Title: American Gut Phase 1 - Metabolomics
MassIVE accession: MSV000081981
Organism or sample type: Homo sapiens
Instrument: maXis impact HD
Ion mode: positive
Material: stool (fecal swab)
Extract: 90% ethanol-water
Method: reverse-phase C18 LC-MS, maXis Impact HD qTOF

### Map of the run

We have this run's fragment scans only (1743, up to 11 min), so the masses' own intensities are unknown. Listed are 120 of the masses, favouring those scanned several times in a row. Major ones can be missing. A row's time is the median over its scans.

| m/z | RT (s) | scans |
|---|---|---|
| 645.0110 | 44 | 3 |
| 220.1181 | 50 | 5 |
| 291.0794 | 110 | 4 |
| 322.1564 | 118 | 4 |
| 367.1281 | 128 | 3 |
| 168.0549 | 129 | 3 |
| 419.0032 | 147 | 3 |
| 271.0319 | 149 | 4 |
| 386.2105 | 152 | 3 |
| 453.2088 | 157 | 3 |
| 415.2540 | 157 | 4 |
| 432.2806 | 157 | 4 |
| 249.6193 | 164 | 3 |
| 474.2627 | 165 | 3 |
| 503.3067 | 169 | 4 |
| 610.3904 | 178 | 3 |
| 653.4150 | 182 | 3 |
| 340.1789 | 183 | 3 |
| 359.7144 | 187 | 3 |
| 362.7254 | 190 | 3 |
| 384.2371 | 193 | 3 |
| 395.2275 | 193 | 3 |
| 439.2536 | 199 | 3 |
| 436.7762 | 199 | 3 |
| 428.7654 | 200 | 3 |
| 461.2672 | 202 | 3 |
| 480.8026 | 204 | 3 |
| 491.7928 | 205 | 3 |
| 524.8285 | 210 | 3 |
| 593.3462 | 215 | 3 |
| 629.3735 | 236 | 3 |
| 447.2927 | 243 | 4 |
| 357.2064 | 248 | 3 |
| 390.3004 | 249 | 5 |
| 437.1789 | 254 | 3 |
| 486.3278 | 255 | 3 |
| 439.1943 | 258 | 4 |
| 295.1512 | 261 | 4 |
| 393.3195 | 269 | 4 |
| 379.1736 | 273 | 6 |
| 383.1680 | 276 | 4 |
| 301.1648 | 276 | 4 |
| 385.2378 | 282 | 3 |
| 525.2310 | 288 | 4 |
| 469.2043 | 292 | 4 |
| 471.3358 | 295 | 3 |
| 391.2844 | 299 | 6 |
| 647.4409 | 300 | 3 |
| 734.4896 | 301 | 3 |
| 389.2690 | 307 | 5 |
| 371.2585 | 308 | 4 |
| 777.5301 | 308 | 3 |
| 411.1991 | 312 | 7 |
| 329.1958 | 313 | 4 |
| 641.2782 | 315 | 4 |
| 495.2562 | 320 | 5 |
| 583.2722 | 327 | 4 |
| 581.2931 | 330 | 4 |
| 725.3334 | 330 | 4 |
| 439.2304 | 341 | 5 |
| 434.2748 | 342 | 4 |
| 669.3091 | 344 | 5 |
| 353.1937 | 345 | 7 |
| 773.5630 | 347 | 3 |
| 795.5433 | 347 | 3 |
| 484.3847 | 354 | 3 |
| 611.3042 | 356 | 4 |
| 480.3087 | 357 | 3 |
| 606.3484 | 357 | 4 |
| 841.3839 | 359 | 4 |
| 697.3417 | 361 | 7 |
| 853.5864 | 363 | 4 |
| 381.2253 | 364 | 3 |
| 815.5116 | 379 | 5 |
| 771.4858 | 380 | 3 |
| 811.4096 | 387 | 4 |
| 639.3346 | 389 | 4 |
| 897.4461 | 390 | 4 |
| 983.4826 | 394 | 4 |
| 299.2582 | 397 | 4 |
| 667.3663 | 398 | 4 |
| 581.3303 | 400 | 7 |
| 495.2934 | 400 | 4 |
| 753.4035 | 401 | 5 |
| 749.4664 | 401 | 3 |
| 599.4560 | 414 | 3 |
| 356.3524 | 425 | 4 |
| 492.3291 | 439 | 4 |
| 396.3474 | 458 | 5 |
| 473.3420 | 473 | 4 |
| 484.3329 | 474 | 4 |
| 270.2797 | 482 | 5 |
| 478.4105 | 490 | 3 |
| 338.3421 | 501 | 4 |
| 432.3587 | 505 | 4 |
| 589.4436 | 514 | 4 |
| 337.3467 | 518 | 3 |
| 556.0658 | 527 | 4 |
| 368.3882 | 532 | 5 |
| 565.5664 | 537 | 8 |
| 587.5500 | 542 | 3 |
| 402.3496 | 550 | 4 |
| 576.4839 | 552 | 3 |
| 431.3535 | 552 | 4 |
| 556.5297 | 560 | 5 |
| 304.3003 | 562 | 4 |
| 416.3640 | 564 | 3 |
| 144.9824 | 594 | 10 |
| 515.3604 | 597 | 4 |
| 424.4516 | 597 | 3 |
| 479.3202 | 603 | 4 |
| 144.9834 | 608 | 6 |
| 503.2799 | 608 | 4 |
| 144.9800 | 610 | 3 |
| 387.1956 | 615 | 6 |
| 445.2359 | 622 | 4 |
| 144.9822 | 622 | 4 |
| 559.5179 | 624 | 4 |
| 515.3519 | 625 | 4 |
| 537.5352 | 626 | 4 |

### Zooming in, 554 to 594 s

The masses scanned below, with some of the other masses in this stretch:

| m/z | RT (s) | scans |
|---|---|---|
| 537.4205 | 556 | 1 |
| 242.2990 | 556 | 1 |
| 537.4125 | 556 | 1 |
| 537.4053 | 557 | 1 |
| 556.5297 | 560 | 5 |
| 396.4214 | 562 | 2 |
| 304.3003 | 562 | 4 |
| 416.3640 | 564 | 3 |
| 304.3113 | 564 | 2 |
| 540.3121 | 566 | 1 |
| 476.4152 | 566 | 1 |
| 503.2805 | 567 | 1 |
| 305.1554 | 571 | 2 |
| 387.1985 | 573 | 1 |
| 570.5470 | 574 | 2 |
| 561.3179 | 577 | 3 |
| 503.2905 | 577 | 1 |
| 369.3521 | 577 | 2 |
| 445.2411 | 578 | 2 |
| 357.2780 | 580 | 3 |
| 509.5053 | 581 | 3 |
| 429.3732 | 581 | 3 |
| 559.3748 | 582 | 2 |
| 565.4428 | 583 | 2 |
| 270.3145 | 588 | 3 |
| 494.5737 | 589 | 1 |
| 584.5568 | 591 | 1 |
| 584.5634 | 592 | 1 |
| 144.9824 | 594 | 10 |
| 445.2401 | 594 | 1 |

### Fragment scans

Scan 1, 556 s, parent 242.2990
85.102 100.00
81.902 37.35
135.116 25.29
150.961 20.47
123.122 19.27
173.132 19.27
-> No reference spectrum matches. Formula: undetermined.

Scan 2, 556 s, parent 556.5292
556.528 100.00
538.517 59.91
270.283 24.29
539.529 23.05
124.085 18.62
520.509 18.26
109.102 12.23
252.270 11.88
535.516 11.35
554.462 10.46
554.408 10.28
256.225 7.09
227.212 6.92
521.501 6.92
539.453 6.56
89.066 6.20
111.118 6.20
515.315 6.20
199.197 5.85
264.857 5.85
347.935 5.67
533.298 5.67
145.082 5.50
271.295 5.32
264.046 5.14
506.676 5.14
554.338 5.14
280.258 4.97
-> Tentative composition C34H70NO4+. (p = 0.59).
Peaks:
556.528 = precursor
538.517 = C34H68NO3+ (loss of H2O)
520.509 = C34H66NO2+ (loss of 2 H2O)
252.270 = C17H34N+
109.102 = C8H13+

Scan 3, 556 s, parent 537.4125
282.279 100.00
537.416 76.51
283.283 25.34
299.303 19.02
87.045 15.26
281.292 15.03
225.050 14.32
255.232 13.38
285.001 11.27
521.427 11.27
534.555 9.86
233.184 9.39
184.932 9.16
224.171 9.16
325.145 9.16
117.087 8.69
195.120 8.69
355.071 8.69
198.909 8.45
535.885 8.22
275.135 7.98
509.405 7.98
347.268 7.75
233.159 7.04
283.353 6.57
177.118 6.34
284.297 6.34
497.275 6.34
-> Tentative composition C30H58NaO6+. Another ion of the same compound would help confirm this. Some main peaks are unassigned, so the spectrum may be mixed.

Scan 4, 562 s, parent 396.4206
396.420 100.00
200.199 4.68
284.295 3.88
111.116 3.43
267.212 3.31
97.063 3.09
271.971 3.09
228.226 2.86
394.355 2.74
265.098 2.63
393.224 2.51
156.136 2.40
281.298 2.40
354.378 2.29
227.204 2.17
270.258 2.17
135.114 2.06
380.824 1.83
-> Tentative composition C26H54NO+. A better scan would help confirm this.

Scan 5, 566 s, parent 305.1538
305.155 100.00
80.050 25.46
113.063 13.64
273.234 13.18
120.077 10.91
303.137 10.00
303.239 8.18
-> Tentative composition C16H22ClN4+. A better scan would help confirm this.

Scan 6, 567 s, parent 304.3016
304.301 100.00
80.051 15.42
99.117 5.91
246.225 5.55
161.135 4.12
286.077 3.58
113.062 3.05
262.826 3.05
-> Ion formula C21H38N+; adduct and structure open. A better scan would help confirm this.

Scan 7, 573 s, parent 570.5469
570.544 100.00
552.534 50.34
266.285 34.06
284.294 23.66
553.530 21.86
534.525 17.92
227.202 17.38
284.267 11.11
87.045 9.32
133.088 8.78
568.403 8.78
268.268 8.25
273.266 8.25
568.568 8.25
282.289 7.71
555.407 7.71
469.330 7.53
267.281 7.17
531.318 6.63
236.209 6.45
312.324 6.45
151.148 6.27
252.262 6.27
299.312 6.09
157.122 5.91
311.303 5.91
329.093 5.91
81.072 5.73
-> A weak lead: Cer 35:0;O3, C35H71NO4, [M+H]+. (p = 0.60).
Peaks:
570.544 = precursor
552.534 = C35H70NO3+ (loss of H2O)
534.525 = C35H68NO2+ (loss of 2 H2O)
284.294 = C18H38NO+
266.285 = C18H36N+
227.202 = C14H27O2+
157.122 = C9H17O2+
151.148 = C11H19+
87.045 = C4H7O2+

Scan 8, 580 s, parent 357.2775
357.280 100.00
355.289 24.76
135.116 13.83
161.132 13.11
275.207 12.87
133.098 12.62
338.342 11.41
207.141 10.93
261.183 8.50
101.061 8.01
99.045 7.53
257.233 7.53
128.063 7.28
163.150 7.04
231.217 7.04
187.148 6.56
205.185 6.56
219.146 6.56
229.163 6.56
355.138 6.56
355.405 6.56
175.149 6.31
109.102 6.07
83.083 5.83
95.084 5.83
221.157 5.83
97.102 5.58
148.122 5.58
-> Tentative composition C24H37O2+.

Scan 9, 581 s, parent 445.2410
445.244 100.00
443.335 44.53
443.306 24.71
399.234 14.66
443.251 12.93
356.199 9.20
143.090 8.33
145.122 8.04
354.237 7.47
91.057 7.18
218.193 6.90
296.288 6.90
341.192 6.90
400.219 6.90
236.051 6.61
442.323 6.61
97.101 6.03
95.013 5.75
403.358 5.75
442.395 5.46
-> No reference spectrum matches. Formula: undetermined. Neutral losses: CH3NO to 400.219. Small ions: 97.101 C7H13+, 95.013 C5H3O2+.

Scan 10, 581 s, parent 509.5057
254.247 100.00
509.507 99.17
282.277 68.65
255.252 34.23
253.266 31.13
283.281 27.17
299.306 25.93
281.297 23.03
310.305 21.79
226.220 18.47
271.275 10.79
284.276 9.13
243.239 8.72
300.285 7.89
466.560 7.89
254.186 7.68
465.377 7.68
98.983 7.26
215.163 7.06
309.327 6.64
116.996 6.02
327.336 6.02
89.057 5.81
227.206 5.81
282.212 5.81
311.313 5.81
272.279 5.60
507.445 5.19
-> Tentative composition C32H65N2O2+. A better scan would help confirm this.

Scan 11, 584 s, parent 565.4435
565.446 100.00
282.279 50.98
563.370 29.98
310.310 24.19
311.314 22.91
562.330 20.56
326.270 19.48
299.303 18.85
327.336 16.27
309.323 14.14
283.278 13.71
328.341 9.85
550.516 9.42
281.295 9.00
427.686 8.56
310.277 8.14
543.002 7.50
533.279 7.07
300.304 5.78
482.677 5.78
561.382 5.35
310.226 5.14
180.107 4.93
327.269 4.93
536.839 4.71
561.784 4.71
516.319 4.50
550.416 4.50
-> Tentative composition C32H62NaO6+. Another ion of the same compound would help confirm this. Some main peaks are unassigned, so the spectrum may be mixed.

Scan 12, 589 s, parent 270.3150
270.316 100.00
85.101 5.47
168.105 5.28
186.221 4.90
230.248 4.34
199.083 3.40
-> Ion formula C18H40N+; adduct and structure open.

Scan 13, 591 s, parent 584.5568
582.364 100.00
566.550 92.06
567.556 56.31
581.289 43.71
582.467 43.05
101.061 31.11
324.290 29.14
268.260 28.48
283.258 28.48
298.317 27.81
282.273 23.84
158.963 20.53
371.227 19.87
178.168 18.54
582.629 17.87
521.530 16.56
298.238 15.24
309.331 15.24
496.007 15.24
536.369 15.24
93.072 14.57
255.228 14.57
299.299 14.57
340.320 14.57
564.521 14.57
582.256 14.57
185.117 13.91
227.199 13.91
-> Ion formula C36H74NO4+; adduct and structure open. A better scan would help confirm this.

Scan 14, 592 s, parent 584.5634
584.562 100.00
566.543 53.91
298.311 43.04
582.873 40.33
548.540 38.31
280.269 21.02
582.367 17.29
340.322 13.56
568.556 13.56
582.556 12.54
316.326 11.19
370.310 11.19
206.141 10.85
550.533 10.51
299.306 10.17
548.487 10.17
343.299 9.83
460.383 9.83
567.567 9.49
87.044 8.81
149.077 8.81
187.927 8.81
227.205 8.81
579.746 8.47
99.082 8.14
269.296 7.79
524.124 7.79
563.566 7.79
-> Ion formula C36H74NO4+; adduct and structure open. A better scan would help confirm this.

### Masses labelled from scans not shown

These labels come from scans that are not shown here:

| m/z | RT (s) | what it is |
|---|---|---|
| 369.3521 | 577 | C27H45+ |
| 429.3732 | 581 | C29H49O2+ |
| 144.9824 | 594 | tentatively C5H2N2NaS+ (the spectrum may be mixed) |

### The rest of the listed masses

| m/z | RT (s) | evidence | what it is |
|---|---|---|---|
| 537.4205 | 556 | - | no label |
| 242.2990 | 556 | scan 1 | no label |
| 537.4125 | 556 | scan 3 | tentatively C30H58NaO6+ (the spectrum may be mixed) |
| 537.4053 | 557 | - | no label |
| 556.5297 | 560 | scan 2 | tentatively C34H70NO4+ |
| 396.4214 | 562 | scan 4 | tentatively C26H54NO+ |
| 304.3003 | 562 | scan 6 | probably C21H38N+ |
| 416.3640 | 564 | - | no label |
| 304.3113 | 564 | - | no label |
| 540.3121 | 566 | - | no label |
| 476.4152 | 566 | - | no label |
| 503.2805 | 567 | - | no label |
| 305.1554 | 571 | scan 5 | tentatively C16H22ClN4+ |
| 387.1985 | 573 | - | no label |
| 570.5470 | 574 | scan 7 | tentatively Cer 35:0;O3, C35H71NO4 [M+H]+ |
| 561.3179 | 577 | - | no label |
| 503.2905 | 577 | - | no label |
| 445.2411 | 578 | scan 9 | no label |
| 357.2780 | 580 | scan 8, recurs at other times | tentatively C24H37O2+ (perhaps background, or a peak's tail) |
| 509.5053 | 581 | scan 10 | tentatively C32H65N2O2+ |
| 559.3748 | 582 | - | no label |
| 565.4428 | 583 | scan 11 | tentatively C32H62NaO6+ (the spectrum may be mixed) |
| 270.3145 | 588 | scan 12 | probably C18H40N+ |
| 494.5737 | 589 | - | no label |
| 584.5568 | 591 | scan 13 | probably C36H74NO4+ |
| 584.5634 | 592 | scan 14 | probably C36H74NO4+ |
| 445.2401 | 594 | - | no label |